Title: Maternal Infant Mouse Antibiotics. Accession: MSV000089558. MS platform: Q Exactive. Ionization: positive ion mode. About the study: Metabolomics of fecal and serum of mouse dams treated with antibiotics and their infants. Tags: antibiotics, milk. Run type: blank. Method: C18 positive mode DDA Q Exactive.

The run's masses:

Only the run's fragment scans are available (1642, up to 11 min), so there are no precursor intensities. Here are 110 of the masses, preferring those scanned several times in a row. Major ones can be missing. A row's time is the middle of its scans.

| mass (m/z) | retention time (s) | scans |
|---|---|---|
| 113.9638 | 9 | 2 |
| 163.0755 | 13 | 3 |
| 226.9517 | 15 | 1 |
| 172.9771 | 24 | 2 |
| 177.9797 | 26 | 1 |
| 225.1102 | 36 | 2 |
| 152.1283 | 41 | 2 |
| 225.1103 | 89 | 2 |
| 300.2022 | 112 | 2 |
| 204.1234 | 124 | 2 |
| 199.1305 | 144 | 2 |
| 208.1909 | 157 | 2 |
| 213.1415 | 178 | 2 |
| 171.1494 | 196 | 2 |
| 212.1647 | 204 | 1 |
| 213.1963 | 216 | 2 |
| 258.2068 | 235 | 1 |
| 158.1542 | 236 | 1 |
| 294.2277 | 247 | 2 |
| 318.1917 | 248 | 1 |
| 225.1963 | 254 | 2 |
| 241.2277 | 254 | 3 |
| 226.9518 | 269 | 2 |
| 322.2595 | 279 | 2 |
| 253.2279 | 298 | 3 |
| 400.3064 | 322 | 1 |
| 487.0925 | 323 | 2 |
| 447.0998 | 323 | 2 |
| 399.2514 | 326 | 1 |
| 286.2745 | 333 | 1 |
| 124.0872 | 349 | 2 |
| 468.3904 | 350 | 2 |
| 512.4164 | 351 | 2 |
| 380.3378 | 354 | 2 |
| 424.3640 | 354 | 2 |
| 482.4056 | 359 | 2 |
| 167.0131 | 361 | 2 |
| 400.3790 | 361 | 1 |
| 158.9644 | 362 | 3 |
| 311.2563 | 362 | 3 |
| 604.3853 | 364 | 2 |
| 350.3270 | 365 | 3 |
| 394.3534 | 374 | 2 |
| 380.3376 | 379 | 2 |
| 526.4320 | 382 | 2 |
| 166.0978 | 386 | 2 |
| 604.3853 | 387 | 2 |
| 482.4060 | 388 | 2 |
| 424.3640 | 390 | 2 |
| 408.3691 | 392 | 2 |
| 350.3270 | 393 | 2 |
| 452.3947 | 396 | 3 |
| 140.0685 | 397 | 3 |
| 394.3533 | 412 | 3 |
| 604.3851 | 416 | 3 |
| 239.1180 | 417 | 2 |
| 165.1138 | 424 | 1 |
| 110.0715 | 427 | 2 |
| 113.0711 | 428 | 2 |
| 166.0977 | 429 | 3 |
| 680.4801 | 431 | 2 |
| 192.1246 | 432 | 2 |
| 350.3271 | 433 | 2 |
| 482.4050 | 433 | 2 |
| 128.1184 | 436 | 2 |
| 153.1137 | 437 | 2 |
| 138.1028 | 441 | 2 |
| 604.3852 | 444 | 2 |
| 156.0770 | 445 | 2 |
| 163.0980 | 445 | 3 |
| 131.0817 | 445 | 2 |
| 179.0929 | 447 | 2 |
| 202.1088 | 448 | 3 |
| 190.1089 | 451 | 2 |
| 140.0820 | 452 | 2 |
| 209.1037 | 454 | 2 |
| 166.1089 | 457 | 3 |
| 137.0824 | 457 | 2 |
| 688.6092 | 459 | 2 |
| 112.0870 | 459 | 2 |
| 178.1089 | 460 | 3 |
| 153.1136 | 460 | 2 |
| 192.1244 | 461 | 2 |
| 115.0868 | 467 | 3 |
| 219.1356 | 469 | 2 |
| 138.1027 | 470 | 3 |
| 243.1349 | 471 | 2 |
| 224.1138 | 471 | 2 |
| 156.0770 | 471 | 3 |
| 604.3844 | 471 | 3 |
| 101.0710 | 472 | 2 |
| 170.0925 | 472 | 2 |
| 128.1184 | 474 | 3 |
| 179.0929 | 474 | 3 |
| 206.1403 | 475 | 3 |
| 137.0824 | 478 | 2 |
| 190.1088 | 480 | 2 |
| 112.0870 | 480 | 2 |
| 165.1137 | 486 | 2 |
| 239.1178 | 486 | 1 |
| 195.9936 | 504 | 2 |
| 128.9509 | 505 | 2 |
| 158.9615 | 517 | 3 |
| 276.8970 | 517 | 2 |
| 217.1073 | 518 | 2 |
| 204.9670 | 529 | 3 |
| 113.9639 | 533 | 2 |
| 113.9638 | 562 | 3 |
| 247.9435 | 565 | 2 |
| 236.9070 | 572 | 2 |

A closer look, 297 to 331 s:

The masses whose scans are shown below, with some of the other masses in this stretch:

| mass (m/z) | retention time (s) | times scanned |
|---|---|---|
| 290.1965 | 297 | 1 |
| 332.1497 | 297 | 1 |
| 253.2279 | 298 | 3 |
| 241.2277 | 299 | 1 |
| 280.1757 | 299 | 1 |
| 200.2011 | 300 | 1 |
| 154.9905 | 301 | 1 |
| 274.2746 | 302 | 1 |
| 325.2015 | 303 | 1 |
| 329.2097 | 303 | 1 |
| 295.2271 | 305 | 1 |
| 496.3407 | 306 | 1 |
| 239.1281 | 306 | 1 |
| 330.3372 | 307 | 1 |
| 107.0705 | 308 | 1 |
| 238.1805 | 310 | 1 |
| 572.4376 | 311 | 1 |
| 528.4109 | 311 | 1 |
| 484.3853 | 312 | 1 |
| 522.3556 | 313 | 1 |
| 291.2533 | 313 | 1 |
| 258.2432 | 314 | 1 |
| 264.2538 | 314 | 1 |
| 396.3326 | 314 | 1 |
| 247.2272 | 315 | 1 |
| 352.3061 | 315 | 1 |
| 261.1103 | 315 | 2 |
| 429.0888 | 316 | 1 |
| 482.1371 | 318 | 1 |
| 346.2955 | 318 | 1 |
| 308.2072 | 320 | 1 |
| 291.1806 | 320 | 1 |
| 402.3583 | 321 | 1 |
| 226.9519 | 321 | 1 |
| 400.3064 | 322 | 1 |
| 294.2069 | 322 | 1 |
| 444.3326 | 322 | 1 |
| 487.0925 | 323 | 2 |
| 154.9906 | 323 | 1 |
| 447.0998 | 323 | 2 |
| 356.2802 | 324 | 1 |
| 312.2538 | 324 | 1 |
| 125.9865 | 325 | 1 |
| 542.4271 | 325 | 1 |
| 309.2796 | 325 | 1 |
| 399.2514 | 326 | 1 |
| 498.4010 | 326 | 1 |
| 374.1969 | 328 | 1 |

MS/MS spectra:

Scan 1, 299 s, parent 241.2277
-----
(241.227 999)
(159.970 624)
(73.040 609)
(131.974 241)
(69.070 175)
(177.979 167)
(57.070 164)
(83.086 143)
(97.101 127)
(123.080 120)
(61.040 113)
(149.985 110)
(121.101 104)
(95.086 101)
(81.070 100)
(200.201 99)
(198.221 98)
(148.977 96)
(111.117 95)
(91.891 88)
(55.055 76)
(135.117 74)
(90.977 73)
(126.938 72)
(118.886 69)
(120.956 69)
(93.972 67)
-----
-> Best ion formula, uncertain: C14H29N2O+. Confidence 0.79.
Assigned peaks:
  241.227: C14H29N2O+ (precursor)
  200.201: C12H26NO+ (loss of C2H3N)
  198.221: C13H28N+ (loss of HNCO)
  123.080: C8H11O+
  121.101: C9H13+
  111.117: C8H15+
  97.101: C7H13+
  95.086: C7H11+
  83.086: C6H11+
  81.070: C6H9+
  73.040: C2H5N2O+
  69.070: C5H9+
  57.070: C4H9+
  55.055: C4H7+

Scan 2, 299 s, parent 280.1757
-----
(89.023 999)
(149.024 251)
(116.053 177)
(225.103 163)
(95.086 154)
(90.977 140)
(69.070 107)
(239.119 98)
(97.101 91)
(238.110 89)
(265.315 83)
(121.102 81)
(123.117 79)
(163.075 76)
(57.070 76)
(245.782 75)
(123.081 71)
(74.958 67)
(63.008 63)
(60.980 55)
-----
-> Best ion formula, uncertain: C12H26NO6+. Confidence 0.61.
Assigned peaks:
  163.075: C10H11O2+
  123.117: C9H15+
  123.081: C8H11O+
  121.102: C9H13+
  97.101: C7H13+
  95.086: C7H11+
  89.023: C3H5O3+
  69.070: C5H9+
  63.008: CH3O3+
  57.070: C4H9+
Chance of each structure for C12H22O6 [M+NH4]+:
  2-butoxycarbonyloxyethyl butyl carbonate, CCCCOC(=O)OCCOC(=O)OCCCC 33%
  CC(C)(C)OC(=O)OCCOC(=O)OC(C)(C)C 14%
  butan-2-yl 2-butan-2-yloxycarbonyloxyethyl carbonate, CCC(C)OC(=O)OCCOC(=O)OC(C)CC 4%
  CC(C)COC(=O)OCCOC(=O)OCC(C)C 3%
  not listed 46%

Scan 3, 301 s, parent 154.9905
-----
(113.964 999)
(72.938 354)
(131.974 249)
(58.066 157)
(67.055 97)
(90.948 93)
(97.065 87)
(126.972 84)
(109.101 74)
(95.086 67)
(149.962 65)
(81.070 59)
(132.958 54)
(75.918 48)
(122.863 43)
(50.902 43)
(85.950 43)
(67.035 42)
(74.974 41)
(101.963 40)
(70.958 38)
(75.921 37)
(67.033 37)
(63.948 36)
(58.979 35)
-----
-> Probably not a sample metabolite as such: iron adduct ion, FeC4H7N2O+. Confidence 0.96.

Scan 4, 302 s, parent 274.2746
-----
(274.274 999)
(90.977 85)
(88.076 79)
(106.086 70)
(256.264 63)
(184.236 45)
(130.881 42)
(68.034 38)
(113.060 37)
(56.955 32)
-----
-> Ion formula C16H36NO2+; adduct and structure open.

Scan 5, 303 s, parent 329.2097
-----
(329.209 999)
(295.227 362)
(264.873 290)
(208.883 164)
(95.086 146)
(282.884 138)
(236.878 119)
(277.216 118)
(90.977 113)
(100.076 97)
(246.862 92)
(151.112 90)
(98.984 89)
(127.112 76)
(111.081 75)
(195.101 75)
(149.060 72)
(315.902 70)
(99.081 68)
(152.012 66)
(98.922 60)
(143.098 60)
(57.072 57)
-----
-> Ion formula C19H30NaO3+; adduct and structure open. This ion alone may not settle the call.

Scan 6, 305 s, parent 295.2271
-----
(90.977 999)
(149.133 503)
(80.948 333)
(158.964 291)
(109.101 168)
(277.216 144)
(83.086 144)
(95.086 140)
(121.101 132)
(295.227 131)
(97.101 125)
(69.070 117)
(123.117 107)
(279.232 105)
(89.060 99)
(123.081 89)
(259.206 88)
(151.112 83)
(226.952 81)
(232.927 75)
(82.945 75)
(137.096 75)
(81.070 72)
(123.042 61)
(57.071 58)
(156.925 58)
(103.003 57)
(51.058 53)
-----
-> Likely formula C18H30O3 ([M+H]+, ion C18H31O3+).

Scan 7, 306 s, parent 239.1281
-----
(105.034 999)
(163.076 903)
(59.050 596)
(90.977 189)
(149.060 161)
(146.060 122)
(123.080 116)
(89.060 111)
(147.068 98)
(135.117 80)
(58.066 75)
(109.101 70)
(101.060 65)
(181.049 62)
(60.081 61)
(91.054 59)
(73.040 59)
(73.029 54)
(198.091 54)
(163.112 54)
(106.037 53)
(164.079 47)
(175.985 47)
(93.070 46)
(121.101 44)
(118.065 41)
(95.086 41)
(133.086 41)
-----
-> Best ion formula, uncertain: C13H19O4+. Confidence 0.71.
Assigned peaks:
  181.049: C9H9O4+ (loss of C4H10)
  163.112: C11H15O+ (loss of C2H4O3)
  163.076: C10H11O2+ (loss of C3H8O2)
  149.060: C9H9O2+ (loss of C4H10O2)
  135.117: C10H15+
  133.086: C6H13O3+
  123.080: C8H11O+
  121.101: C9H13+
  109.101: C8H13+
  105.034: C7H5O+
  101.060: C5H9O2+
  95.086: C7H11+
  93.070: C7H9+
  91.054: C7H7+
  89.060: C4H9O2+
  73.029: C3H5O2+
  59.050: C3H7O+

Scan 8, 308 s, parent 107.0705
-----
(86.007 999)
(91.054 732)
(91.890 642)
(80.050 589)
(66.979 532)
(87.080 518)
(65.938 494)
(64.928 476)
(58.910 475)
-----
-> Likely formula C4H10O3 ([M+H]+, ion C4H11O3+). Some main peaks are unassigned, so the spectrum may be mixed.

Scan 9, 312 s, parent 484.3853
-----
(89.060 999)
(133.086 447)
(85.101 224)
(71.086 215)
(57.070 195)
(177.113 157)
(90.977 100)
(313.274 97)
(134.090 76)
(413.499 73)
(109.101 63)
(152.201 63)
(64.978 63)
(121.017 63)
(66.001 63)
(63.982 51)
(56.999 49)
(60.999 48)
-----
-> [M+NH4]+ of C24H50O8; a weak lead is CCCCCCCCCCOCCOCCOCCOCCOCCOCCOCCO or something close to it. Confidence 0.68. Class: Organooxygen compounds.
Assigned peaks:
  177.113: C8H17O4+
  133.086: C6H13O3+
  109.101: C8H13+
  89.060: C4H9O2+
  85.101: C6H13+
  71.086: C5H11+
  57.070: C4H9+

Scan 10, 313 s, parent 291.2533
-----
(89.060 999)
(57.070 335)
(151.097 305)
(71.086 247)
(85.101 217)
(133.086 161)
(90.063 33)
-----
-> [M+H]+ of C16H34O4; a weak lead is 2-[2-(2-decoxyethoxy)ethoxy]ethanol, CCCCCCCCCCOCCOCCOCCO or something close to it. Confidence 0.54. Class: Organooxygen compounds.
Assigned peaks:
  151.097: C6H15O4+
  85.101: C6H13+
  71.086: C5H11+
  57.070: C4H9+

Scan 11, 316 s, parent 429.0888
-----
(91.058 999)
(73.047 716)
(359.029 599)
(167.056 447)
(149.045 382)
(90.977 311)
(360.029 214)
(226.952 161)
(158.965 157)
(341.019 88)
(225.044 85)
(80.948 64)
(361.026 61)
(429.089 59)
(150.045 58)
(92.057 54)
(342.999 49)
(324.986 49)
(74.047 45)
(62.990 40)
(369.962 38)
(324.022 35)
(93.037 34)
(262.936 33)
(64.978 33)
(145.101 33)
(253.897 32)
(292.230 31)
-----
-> Reads as siloxane background ion. Confidence 0.95.

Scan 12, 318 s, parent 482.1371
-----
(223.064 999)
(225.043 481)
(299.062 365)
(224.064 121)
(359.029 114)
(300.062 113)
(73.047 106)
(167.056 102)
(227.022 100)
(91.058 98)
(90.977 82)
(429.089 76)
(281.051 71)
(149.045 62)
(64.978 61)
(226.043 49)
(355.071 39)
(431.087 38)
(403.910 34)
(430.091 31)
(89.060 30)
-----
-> Reads as siloxane background ion. Confidence 0.95.

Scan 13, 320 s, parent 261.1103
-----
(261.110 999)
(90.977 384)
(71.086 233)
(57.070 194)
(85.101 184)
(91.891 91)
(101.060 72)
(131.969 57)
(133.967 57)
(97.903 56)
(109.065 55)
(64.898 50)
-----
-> Likely formula C13H18O4 ([M+Na]+, ion C13H18NaO4+). Confidence 0.87. Class: Benzene and substituted derivatives. This ion alone may not settle the call.
Assigned peaks:
  261.110: C13H18NaO4+ (precursor)
  109.065: C7H9O+
  101.060: C5H9O2+
  85.101: C6H13+
  71.086: C5H11+
  57.070: C4H9+

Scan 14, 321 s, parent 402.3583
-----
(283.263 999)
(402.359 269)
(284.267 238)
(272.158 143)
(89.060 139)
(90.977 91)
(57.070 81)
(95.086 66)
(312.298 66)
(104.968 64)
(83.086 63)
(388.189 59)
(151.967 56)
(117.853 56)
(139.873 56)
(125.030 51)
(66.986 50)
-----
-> Best ion formula, uncertain: C23H48NO4+. Confidence 0.73.
Assigned peaks:
  402.359: C23H48NO4+ (precursor)
  283.263: C18H35O2+
  95.086: C7H11+
  83.086: C6H11+
  57.070: C4H9+

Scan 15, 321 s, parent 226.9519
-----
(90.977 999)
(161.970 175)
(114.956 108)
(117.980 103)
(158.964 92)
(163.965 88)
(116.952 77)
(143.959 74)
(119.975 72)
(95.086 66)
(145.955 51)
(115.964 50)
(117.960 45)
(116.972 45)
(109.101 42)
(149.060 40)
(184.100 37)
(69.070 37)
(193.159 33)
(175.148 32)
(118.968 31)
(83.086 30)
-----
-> Reads as salt cluster ion. Confidence 0.80.

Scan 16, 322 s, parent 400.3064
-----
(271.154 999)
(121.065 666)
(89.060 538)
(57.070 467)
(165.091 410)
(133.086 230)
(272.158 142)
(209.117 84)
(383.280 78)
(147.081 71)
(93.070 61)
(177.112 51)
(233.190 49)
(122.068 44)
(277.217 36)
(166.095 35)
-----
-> Likely Triton X-45(n=4), CC(C)(C)CC(C)(C)c1ccc(OCCOCCOCCOCCO)cc1 (C22H38O5, [M+NH4]+). Confidence 0.79. Class: Benzene and substituted derivatives.
Assigned peaks:
  383.280: C22H39O5+ (loss of NH3)
  271.154: C14H23O5+
  209.117: C12H17O3+
  165.091: C10H13O2+
  147.081: C10H11O+
  121.065: C8H9O+
  93.070: C7H9+
  57.070: C4H9+
Chance of each structure for C22H38O5 [M+NH4]+:
  Triton X-45(n=4), CC(C)(C)CC(C)(C)c1ccc(OCCOCCOCCOCCO)cc1 79%
  not listed 21%

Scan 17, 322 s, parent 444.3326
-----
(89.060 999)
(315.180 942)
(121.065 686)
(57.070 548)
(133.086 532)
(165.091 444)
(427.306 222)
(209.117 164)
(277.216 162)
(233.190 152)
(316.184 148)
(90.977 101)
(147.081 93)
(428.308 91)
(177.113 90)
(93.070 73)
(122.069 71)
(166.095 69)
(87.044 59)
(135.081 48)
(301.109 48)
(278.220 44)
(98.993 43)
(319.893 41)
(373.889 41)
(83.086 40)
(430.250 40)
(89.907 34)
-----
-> Likely CC(C)(C)CC(C)(C)c1ccc(OCCOCCOCCOCCOCCO)cc1 (C24H42O6, [M+NH4]+). Confidence 0.76. Class: Benzene and substituted derivatives.
Assigned peaks:
  427.306: C24H43O6+ (loss of NH3)
  315.180: C16H27O6+
  233.190: C16H25O+
  209.117: C12H17O3+
  165.091: C10H13O2+
  147.081: C10H11O+
  135.081: C9H11O+
  121.065: C8H9O+
  93.070: C7H9+
  87.044: C4H7O2+
  83.086: C6H11+
  57.070: C4H9+
Chance of each structure for C24H42O6 [M+NH4]+:
  CC(C)(C)CC(C)(C)c1ccc(OCCOCCOCCOCCOCCO)cc1 76%
  not listed 24%

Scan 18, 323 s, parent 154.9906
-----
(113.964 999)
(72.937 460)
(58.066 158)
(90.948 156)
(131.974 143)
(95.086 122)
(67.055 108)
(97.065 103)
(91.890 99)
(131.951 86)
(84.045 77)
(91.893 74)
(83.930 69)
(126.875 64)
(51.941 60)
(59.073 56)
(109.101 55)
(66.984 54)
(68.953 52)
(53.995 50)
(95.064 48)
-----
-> Probably not a sample metabolite as such: iron adduct ion, FeC4H7N2O+. Confidence 0.96.

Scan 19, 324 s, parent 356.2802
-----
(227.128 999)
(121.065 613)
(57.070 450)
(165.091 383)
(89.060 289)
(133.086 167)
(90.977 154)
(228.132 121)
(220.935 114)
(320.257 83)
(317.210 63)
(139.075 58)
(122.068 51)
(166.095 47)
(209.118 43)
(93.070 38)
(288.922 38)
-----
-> Likely CC(C)(C)CC(C)(C)c1ccc(OCCOCCOCCO)cc1 (C20H34O4, [M+NH4]+). Confidence 0.71. Class: Benzene and substituted derivatives.
Assigned peaks:
  227.128: C12H19O4+
  165.091: C10H13O2+
  139.075: C8H11O2+
  121.065: C8H9O+
  57.070: C4H9+
Chance of each structure for C20H34O4 [M+NH4]+:
  CC(C)(C)CC(C)(C)c1ccc(OCCOCCOCCO)cc1 71%
  not listed 29%

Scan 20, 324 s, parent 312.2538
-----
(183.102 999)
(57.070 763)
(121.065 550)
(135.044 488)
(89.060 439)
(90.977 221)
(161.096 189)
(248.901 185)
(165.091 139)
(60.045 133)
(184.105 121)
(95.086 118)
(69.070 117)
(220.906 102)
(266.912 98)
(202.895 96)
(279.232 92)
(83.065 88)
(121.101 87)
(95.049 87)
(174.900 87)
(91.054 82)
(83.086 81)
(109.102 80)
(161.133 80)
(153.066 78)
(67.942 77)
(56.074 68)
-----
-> Tentatively NP-40, CC(C)(C)CC(C)(C)c1ccc(OCCOCCO)cc1 (C18H30O3, [M+NH4]+). Confidence 0.66.
Assigned peaks:
  183.102: C10H15O3+
  165.091: C10H13O2+
  161.133: C12H17+
  161.096: C11H13O+
  135.044: C8H7O2+
  121.101: C9H13+
  121.065: C8H9O+
  109.102: C8H13+
  95.086: C7H11+
  95.049: C6H7O+
  91.054: C7H7+
  83.086: C6H11+
  69.070: C5H9+
  57.070: C4H9+
Chance of each structure for C18H30O3 [M+NH4]+:
  NP-40, CC(C)(C)CC(C)(C)c1ccc(OCCOCCO)cc1 66%
  2-[2-[2-(2,4,4-trimethylpentan-2-yl)phenoxy]ethoxy]ethanol, CC(C)(C)CC(C)(C)c1ccccc1OCCOCCO 3%
  not listed 31%

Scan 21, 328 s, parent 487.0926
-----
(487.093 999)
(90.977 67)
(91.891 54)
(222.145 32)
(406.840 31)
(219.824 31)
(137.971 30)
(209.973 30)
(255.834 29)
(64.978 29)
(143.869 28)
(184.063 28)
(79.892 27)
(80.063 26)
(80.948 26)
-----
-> Reads as inorganic or metal-containing ion. Confidence 0.65.

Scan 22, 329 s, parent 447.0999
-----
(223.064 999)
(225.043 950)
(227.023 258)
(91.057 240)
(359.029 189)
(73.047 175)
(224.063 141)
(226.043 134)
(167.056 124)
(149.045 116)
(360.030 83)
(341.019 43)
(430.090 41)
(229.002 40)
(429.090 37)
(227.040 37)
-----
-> Reads as siloxane background ion. Confidence 0.95.

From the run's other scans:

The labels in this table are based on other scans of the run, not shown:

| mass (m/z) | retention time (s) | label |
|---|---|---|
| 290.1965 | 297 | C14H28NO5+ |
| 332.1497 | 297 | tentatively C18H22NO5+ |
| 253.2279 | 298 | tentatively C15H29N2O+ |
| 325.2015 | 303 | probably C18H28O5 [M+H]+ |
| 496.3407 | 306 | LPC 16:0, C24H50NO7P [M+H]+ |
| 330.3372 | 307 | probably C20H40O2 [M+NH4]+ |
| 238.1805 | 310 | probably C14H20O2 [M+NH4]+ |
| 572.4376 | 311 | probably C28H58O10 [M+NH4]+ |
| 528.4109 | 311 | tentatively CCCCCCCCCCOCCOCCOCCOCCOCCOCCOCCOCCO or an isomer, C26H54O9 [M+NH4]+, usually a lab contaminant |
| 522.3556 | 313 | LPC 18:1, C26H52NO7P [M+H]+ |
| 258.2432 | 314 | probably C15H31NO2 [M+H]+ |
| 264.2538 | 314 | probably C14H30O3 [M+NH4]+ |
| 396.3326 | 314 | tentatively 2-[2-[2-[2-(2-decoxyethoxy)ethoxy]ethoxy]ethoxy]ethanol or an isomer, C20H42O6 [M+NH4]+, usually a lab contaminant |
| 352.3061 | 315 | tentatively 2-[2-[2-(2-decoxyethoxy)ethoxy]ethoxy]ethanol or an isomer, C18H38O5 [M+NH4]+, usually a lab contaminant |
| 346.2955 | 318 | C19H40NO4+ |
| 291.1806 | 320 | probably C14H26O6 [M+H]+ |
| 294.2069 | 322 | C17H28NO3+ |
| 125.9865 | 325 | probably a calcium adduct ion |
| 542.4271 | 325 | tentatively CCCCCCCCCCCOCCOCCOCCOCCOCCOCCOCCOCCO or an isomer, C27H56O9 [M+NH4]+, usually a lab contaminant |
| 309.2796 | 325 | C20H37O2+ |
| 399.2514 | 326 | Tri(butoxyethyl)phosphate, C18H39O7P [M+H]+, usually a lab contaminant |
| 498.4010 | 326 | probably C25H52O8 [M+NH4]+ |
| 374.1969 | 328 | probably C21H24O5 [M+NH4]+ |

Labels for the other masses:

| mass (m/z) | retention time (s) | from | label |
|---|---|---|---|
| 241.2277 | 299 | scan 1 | tentatively C14H29N2O+ |
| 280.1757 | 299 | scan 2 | tentatively C12H26NO6+ |
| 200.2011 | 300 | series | probably a PEG-type polymer or detergent, one of a series 44.026 Da apart in neutral mass |
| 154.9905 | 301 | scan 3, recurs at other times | probably an iron adduct ion (perhaps background, or a peak's tail) |
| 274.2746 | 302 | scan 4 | probably C16H36NO2+ |
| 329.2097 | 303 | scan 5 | probably C19H30NaO3+ |
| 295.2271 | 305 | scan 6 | probably C18H30O3 [M+H]+ |
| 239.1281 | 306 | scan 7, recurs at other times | tentatively C13H19O4+ (perhaps background, or a peak's tail) |
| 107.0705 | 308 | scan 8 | probably C4H10O3 [M+H]+ (the spectrum may be mixed) |
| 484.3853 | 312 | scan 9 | tentatively CCCCCCCCCCOCCOCCOCCOCCOCCOCCOCCO or an isomer, C24H50O8 [M+NH4]+, usually a lab contaminant |
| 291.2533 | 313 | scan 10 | tentatively 2-[2-(2-decoxyethoxy)ethoxy]ethanol or an isomer, C16H34O4 [M+H]+, usually a lab contaminant |
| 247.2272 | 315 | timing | probably [M+H]+ of the molecule that gives 264.2538 (C14H30O3) |
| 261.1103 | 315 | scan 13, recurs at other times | probably C13H18O4 [M+Na]+ (perhaps background, or a peak's tail) |
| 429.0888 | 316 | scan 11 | probably a siloxane background ion |
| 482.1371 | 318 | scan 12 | probably a siloxane background ion |
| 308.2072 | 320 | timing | probably [M+NH4]+ of the molecule that gives 291.1806 (C14H26O6) |
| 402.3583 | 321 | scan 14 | tentatively C23H48NO4+ |
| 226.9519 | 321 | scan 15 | probably a salt cluster ion |
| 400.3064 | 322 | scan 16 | likely Triton X-45(n=4), C22H38O5 [M+NH4]+, usually a lab contaminant |
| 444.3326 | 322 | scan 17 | likely CC(C)(C)CC(C)(C)c1ccc(OCCOCCOCCOCCOCCO)cc1, C24H42O6 [M+NH4]+, usually a lab contaminant |
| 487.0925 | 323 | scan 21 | probably an inorganic or metal-containing ion |
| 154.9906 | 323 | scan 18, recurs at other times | probably an iron adduct ion (perhaps background, or a peak's tail) |
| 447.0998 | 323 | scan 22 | probably a siloxane background ion |
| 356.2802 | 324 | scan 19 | likely CC(C)(C)CC(C)(C)c1ccc(OCCOCCOCCO)cc1, C20H34O4 [M+NH4]+, usually a lab contaminant |
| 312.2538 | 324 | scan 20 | tentatively NP-40, C18H30O3 [M+NH4]+, usually a lab contaminant |

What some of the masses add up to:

- At 314 s, 2 masses probably come from one molecule, C14H30O3: 264.2538 [M+NH4]+ and 247.2272 [M+H]+.
- At 320 s, 2 masses probably come from one molecule, C14H26O6: 291.1806 [M+H]+ and 308.2072 [M+NH4]+.